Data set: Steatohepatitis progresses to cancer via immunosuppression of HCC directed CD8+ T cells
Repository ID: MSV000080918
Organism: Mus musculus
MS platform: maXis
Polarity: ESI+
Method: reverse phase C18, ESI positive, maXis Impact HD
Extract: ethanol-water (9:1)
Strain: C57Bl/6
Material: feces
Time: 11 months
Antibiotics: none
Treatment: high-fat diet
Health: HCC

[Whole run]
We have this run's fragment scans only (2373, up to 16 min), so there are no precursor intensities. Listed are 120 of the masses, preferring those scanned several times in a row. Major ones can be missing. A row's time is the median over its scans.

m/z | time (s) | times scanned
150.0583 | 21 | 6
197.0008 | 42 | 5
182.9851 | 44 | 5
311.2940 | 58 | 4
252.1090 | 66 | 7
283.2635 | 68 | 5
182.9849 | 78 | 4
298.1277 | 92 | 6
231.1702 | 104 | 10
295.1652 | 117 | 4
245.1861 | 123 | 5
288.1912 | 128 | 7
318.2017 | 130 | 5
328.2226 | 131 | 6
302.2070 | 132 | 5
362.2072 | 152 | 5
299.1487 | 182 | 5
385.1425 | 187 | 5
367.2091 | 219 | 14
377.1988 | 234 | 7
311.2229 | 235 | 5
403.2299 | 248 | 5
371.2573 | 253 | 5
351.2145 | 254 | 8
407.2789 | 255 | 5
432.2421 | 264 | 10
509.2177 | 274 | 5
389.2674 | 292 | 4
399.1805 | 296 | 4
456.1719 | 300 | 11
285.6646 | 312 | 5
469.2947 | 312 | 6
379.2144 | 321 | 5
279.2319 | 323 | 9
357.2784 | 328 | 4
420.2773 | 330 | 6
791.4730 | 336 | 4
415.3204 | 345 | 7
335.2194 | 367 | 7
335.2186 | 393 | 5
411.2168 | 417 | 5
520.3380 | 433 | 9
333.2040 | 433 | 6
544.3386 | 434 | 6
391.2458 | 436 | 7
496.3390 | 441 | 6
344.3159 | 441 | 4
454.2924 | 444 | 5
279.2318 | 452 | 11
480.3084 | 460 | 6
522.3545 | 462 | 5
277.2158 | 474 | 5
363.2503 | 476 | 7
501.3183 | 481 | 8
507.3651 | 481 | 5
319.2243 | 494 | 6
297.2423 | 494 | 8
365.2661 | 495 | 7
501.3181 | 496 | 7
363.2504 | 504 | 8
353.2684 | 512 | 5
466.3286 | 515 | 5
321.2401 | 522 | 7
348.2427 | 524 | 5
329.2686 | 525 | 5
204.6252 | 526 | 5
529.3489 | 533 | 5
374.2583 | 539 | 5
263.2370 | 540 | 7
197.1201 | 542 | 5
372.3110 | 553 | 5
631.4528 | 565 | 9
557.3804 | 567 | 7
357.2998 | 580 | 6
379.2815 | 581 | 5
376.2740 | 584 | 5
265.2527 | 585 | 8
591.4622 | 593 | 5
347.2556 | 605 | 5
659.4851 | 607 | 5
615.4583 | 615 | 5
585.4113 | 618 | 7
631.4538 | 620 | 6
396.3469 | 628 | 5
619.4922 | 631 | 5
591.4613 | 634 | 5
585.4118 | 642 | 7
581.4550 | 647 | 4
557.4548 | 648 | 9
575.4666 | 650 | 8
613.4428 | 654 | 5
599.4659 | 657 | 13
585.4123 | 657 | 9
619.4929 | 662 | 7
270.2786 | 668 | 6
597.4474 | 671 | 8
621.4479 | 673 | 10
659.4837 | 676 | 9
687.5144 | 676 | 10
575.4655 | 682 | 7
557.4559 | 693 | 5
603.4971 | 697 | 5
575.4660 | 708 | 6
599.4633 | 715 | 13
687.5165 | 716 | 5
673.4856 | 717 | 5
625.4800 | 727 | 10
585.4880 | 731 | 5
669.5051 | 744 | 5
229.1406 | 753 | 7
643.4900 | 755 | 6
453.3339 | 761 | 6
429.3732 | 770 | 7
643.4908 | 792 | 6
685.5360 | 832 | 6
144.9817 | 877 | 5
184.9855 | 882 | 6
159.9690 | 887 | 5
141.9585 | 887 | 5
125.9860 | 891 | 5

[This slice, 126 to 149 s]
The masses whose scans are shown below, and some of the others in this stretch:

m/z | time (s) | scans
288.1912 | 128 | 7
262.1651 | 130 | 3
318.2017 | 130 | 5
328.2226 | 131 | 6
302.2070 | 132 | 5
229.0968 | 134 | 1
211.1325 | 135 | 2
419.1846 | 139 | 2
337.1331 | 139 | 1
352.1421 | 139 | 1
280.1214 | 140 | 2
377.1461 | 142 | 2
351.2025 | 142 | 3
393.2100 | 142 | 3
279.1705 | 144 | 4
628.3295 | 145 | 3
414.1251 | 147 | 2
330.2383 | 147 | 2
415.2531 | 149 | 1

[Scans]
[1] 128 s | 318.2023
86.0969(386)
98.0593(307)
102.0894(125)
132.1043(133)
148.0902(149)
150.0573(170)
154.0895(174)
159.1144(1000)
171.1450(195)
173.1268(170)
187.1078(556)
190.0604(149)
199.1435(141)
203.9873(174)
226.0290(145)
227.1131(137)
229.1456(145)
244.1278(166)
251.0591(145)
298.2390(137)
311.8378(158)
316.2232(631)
Ion formula C14H28N3O5+; adduct and structure open. A better scan would help confirm this.

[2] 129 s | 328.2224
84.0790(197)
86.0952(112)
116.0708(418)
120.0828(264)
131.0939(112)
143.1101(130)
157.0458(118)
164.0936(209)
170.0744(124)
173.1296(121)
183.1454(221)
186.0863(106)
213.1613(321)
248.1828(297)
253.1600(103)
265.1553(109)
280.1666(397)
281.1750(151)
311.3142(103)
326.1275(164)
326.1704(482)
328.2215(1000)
Ion formula C16H30N3O4+; adduct and structure open. A better scan would help confirm this.

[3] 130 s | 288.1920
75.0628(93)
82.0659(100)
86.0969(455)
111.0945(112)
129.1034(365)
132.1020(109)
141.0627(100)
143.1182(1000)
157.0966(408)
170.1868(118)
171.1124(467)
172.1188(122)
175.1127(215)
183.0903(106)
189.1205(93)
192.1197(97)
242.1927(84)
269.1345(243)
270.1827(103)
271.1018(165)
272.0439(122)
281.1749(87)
C13H26N3O4+; most likely C13H25N3O4 as [M+H]+. No structure assigned. A better scan would help confirm this. Estimated probability 0.71.
Structure candidates for C13H25N3O4 [M+H]+, most likely first: Gly-Ile-Val, CCC(C)C(NC(=O)CN)C(=O)NC(C(=O)O)C(C)C (0.12) | Val-Gly-Ile, CCC(C)C(NC(=O)CNC(=O)C(N)C(C)C)C(=O)O (0.07) | Gly-Val-Ile, CCC(C)C(NC(=O)C(NC(=O)CN)C(C)C)C(=O)O (0.04) | Ile-Gly-Val, CCC(C)C(N)C(=O)NCC(=O)NC(C(=O)O)C(C)C (0.03) | Val-Gly-Leu, CC(C)CC(NC(=O)CNC(=O)C(N)C(C)C)C(=O)O (0.03) | other (0.71)
Peak formulas, by exact mass: 82.0659 = C5H8N+ | 86.0969 = C5H12N+ | 132.1020 = C6H14NO2+ | 143.1182 = C7H15N2O+ | 157.0966 = C7H13N2O2+ | 171.1124 = C8H15N2O2+

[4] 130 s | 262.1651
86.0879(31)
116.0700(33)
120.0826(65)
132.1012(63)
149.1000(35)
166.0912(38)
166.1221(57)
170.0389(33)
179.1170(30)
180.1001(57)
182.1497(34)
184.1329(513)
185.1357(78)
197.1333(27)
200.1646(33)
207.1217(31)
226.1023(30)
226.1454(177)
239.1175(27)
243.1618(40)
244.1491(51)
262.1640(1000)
Tentative composition C12H24NO5+. Estimated probability 0.82.
Peak formulas, by exact mass: 116.0700 = C5H10NO2+ | 132.1012 = C6H14NO2+ | 166.1221 = C10H16NO+ | 184.1329 = C10H18NO2+ | 200.1646 = C11H22NO2+ | 207.1217 = C9H19O5+ | 262.1640 = precursor

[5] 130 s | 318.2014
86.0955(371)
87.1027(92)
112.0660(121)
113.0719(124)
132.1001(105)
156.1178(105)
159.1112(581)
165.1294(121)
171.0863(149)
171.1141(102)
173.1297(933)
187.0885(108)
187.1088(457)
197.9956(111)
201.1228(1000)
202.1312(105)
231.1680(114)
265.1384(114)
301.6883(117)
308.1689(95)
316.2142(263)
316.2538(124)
Ion formula C14H28N3O5+; adduct and structure open. A better scan would help confirm this.

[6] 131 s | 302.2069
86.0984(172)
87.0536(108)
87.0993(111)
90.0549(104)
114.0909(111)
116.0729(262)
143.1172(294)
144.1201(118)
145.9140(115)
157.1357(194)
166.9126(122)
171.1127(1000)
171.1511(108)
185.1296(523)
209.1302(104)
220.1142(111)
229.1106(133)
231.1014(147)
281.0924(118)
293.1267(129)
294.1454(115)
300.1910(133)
Tentative composition C14H28N3O4+.

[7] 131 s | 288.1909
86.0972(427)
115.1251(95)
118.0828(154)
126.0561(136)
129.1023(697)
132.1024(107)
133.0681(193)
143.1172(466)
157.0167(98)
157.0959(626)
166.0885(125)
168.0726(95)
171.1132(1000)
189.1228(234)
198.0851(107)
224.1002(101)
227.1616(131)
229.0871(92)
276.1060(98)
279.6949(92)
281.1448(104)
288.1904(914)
Tentative composition C13H26N3O4+. A better scan would help confirm this. Estimated probability 0.86.
Structure candidates for C13H25N3O4 [M+H]+, most likely first: Gly-Ile-Val, CCC(C)C(NC(=O)CN)C(=O)NC(C(=O)O)C(C)C (0.12) | Val-Gly-Ile, CCC(C)C(NC(=O)CNC(=O)C(N)C(C)C)C(=O)O (0.07) | Gly-Val-Ile, CCC(C)C(NC(=O)C(NC(=O)CN)C(C)C)C(=O)O (0.04) | Ile-Gly-Val, CCC(C)C(N)C(=O)NCC(=O)NC(C(=O)O)C(C)C (0.03) | Val-Gly-Leu, CC(C)CC(NC(=O)CNC(=O)C(N)C(C)C)C(=O)O (0.03) | other (0.71)
Peak formulas, by exact mass: 86.0972 = C5H12N+ | 129.1023 = C6H13N2O+ | 132.1024 = C6H14NO2+ | 143.1172 = C7H15N2O+ | 171.1132 = C8H15N2O2+ | 189.1228 = C8H17N2O3+ | 288.1904 = precursor

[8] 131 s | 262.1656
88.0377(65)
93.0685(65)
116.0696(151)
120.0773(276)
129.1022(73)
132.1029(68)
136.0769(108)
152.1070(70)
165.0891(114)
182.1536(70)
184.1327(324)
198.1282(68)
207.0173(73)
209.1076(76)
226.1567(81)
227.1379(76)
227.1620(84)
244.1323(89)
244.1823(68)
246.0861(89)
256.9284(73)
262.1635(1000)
Tentative composition C12H24NO5+. A better scan would help confirm this.

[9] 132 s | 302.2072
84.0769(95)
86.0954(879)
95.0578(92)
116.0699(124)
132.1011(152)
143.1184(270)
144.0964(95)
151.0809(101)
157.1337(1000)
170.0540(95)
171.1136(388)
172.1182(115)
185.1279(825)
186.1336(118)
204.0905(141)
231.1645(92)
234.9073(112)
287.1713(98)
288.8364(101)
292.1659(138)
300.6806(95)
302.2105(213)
C14H28N3O4+; most likely C14H27N3O4 as [M+H]+. No structure assigned. A better scan would help confirm this. Estimated probability 0.70.
Structure candidates for C14H27N3O4 [M+H]+, most likely first: CC(C)CC(N)C(=O)NCC(=O)NC(CC(C)C)C(=O)O (0.05) | Gly-Leu-Leu, CC(C)CC(NC(=O)C(CC(C)C)NC(=O)CN)C(=O)O (0.04) | Gly-Leu-Ile, CCC(C)C(NC(=O)C(CC(C)C)NC(=O)CN)C(=O)O (0.04) | Gly-Ile-Leu, CCC(C)C(NC(=O)CN)C(=O)NC(CC(C)C)C(=O)O (0.03) | other (0.84)
Peak formulas, by exact mass: 86.0954 = C5H12N+ | 116.0699 = C5H10NO2+ | 132.1011 = C6H14NO2+ | 143.1184 = C7H15N2O+ | 157.1337 = C8H17N2O+ | 185.1279 = C9H17N2O2+ | 302.2105 = precursor

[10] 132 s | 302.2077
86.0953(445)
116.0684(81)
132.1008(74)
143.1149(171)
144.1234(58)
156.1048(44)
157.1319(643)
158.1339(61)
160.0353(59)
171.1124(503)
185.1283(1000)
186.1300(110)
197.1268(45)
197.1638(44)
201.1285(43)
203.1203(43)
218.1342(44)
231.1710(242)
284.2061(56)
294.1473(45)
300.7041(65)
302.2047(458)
Tentative composition C14H28N3O4+. A better scan would help confirm this. Estimated probability 0.82.
Structure candidates for C14H27N3O4 [M+H]+, most likely first: Gly-Leu-Ile, CCC(C)C(NC(=O)C(CC(C)C)NC(=O)CN)C(=O)O (0.10) | Gly-Ile-Ile, CCC(C)C(NC(=O)C(NC(=O)CN)C(C)CC)C(=O)O (0.07) | Gly-Ile-Leu, CCC(C)C(NC(=O)CN)C(=O)NC(CC(C)C)C(=O)O (0.06) | Gly-Leu-Leu, CC(C)CC(NC(=O)C(CC(C)C)NC(=O)CN)C(=O)O (0.05) | Ala-Val-Leu, CC(C)CC(NC(=O)C(NC(=O)C(C)N)C(C)C)C(=O)O (0.04) | other (0.68)
Peak formulas, by exact mass: 86.0953 = C5H12N+ | 132.1008 = C6H14NO2+ | 160.0353 = C4H6N3O4+ | 171.1124 = C8H15N2O2+ | 185.1283 = C9H17N2O2+ | 197.1638 = C11H21N2O+ | 231.1710 = C11H23N2O3+ | 302.2047 = precursor

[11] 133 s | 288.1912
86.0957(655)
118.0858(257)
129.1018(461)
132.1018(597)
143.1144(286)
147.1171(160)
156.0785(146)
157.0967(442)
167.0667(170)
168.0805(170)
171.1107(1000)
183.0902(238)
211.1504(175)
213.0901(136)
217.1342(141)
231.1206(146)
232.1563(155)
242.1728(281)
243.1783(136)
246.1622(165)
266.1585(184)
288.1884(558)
Low-mass fragments fit 157.0967 C7H13N2O2+, 132.1018 C6H14NO2+, 129.1018 C6H13N2O+, 118.0858 C5H12NO2+.

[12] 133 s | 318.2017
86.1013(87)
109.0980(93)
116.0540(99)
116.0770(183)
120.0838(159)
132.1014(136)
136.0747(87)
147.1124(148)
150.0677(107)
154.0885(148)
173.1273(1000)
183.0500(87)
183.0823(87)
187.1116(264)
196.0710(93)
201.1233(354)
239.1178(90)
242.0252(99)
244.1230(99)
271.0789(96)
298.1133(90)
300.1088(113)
C14H28N3O5+; most likely C14H27N3O5 as [M+H]+. No structure assigned. A better scan would help confirm this. Estimated probability 0.93.
Peak formulas, by exact mass: 132.1014 = C6H14NO2+ | 136.0747 = C8H10NO+ | 147.1124 = C6H15N2O2+ | 150.0677 = C9H10O2+• | 173.1273 = C8H17N2O2+ | 187.1116 = C13H15O+ | 201.1233 = C9H17N2O3+

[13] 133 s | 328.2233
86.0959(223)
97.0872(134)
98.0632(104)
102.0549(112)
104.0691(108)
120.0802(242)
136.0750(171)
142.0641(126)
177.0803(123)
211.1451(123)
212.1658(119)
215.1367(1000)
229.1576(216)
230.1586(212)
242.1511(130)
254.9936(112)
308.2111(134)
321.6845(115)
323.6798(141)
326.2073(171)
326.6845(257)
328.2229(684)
Ion formula C16H30N3O4+; adduct and structure open. A better scan would help confirm this.

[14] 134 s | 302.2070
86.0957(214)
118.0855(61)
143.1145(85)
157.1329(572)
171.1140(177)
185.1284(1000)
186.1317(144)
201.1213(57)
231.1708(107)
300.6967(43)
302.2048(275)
C14H28N3O4+; most likely C14H27N3O4 as [M+H]+. No structure assigned. A better scan would help confirm this. Estimated probability 0.70.
Structure candidates for C14H27N3O4 [M+H]+, most likely first: CC(C)CC(N)C(=O)NCC(=O)NC(CC(C)C)C(=O)O (0.05) | Gly-Leu-Leu, CC(C)CC(NC(=O)C(CC(C)C)NC(=O)CN)C(=O)O (0.04) | Gly-Leu-Ile, CCC(C)C(NC(=O)C(CC(C)C)NC(=O)CN)C(=O)O (0.04) | Gly-Ile-Leu, CCC(C)C(NC(=O)CN)C(=O)NC(CC(C)C)C(=O)O (0.03) | other (0.84)
Peak formulas, by exact mass: 86.0957 = C5H12N+ | 118.0855 = C5H12NO2+ | 157.1329 = C8H17N2O+ | 185.1284 = C9H17N2O2+ | 231.1708 = C11H23N2O3+

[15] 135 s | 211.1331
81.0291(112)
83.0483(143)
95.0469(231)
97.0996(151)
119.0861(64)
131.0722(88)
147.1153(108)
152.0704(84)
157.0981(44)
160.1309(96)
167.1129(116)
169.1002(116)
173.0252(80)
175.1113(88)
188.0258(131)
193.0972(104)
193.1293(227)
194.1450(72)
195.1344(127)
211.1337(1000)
Tentative composition C12H19O3+. A better scan would help confirm this.

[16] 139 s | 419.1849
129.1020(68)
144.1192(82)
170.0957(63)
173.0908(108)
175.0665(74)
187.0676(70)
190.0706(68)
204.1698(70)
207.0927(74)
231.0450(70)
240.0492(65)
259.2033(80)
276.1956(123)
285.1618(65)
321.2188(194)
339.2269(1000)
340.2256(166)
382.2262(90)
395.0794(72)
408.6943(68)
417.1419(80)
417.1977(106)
Neutral losses: SO3 to 339.2269. Low-mass fragments fit 170.0957 C12H12N+, 129.1020 C6H13N2O+.

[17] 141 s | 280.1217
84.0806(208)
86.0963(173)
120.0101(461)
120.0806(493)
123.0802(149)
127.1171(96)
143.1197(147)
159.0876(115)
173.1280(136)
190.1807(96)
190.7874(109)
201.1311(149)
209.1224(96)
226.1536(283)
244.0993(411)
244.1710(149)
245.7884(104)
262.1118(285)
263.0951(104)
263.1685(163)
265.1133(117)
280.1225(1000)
Tentative composition C11H22NO5S+. A better scan would help confirm this.

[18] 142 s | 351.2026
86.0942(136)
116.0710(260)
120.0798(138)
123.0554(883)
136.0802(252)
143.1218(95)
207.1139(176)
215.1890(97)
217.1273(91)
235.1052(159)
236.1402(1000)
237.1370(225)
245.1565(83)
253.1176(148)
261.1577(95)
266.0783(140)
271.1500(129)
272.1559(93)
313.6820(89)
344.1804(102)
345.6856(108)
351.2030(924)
C17H27N4O4+; most likely C17H26N4O4 as [M+H]+. No structure assigned. Estimated probability 0.79.
Peak formulas, by exact mass: 116.0710 = C5H10NO2+ | 120.0798 = C8H10N+ | 123.0554 = C6H7N2O+ | 236.1402 = C14H20O3+• | 253.1176 = C12H17N2O4+ | 351.2030 = precursor

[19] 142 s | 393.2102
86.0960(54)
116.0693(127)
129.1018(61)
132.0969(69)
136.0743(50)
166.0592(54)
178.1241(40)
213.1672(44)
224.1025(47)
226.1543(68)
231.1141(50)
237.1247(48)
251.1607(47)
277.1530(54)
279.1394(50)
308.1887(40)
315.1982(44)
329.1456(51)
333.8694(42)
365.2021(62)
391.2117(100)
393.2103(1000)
Low-mass fragments fit 129.1018 C6H13N2O+, 86.0960 C5H12N+. Often a marker: 86.0960 (leucine or isoleucine immonium); isomers are possible.

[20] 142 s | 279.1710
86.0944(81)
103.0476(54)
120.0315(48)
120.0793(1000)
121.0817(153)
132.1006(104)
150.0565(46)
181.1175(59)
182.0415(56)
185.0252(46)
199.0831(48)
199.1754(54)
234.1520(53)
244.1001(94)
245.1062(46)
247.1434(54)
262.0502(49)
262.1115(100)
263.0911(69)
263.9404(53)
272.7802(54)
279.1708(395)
Ion formula C15H23N2O3+; adduct and structure open. A better scan would help confirm this.

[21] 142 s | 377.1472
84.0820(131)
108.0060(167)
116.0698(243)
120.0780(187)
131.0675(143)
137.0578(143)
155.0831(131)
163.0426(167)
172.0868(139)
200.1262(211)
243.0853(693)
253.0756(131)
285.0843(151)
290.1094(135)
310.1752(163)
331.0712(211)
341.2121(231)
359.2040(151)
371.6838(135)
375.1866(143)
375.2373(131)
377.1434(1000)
Low-mass fragments fit 172.0868 C10H10N3+.

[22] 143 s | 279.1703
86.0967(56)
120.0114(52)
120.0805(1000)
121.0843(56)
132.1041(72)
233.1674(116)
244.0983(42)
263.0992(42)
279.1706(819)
[M+H]+ of C15H22N2O3; a weak lead is H-Ile-Phe, CCC(C)C(N)C(=O)NC(Cc1ccccc1)C(=O)O or something close to it. Estimated probability 0.69. Class: Carboxylic acids and derivatives. A better scan would help confirm this.
Structure candidates for C15H22N2O3 [M+H]+, most likely first: H-Ile-Phe, CCC(C)C(N)C(=O)NC(Cc1ccccc1)C(=O)O (0.26) | H-Leu-Phe-OH, CC(C)CC(N)C(=O)NC(Cc1ccccc1)C(=O)O (0.16) | other (0.58)
Peak formulas, by exact mass: 86.0967 = C5H12N+ | 120.0805 = C8H10N+ | 279.1706 = precursor

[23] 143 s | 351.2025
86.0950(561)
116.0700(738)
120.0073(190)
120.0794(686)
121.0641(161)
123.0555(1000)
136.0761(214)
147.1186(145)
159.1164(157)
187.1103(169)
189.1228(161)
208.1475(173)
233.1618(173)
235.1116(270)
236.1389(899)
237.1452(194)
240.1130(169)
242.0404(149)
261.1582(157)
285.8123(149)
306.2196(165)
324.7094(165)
Tentative composition C17H27N4O4+. Estimated probability 0.66.
Peak formulas, by exact mass: 116.0700 = C5H10NO2+ | 121.0641 = C8H9O+ | 123.0555 = C6H7N2O+ | 136.0761 = C8H10NO+ | 159.1164 = C12H15+ | 187.1103 = C11H13N3+• | 189.1228 = C8H17N2O3+ | 236.1389 = C12H18N3O2+ | 240.1130 = C14H14N3O+

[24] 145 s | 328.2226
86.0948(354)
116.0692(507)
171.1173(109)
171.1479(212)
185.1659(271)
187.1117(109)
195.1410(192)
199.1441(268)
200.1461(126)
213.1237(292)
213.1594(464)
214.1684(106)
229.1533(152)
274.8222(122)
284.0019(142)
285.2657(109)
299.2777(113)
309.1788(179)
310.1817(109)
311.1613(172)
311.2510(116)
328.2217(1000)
Tentative composition C16H30N3O4+.

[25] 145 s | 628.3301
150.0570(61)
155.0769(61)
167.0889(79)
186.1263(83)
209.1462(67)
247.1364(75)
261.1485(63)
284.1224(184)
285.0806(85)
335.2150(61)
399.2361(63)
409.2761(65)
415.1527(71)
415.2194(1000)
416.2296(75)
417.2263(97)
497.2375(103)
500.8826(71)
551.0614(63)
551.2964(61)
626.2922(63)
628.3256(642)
C27H46N7O10+; most likely C27H45N7O10 as [M+H]+. No structure assigned. A better scan would help confirm this. Estimated probability 0.91.
Peak formulas, by exact mass: 261.1485 = C16H21O3+ | 284.1224 = C10H16N6O4+• | 285.0806 = C9H17O10+ | 409.2761 = C16H37N6O6+ | 416.2296 = C21H30N5O4+ | 628.3256 = precursor

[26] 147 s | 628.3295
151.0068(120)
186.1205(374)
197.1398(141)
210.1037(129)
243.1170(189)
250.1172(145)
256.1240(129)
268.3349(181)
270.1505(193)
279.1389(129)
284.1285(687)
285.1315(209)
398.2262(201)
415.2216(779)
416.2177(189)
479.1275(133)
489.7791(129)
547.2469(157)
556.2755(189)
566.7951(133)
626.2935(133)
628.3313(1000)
C27H46N7O10+; most likely C27H45N7O10 as [M+H]+. No structure assigned. A better scan would help confirm this. Estimated probability 0.92.
Peak formulas, by exact mass: 197.1398 = C9H17N4O+ | 210.1037 = C15H14O+• | 250.1172 = C10H14N6O2+• | 284.1285 = C17H18NO3+ | 415.2216 = C23H31N2O5+ | 416.2177 = C22H30N3O5+ | 628.3313 = precursor

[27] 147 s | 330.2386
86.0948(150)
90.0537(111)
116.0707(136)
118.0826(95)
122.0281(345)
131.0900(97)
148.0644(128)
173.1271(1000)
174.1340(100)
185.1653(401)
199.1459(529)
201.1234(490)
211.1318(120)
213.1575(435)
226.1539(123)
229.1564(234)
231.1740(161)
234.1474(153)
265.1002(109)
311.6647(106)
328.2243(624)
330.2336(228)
Ion formula C16H32N3O4+; adduct and structure open. A better scan would help confirm this.

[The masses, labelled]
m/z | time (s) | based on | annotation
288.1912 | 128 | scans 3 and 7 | probably C13H25N3O4 [M+H]+
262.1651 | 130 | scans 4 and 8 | tentatively C12H24NO5+
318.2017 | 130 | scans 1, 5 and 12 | probably C14H27N3O5 [M+H]+
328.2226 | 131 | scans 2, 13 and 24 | probably C16H30N3O4+
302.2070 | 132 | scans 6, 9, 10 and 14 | probably C14H27N3O4 [M+H]+
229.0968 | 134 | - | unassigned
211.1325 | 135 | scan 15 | tentatively C12H19O3+
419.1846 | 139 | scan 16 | unassigned
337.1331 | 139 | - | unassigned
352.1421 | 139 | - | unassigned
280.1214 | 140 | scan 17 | tentatively C11H22NO5S+
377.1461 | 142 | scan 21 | unassigned
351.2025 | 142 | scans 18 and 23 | probably C17H26N4O4 [M+H]+
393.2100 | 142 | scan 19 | unassigned
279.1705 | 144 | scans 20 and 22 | tentatively H-Ile-Phe or an isomer, C15H22N2O3 [M+H]+
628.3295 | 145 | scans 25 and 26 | probably C27H45N7O10 [M+H]+
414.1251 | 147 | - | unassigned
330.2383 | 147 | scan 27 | probably C16H32N3O4+
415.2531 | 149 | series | likely an ethoxylated polymer, in a series 44.026 Da apart in neutral mass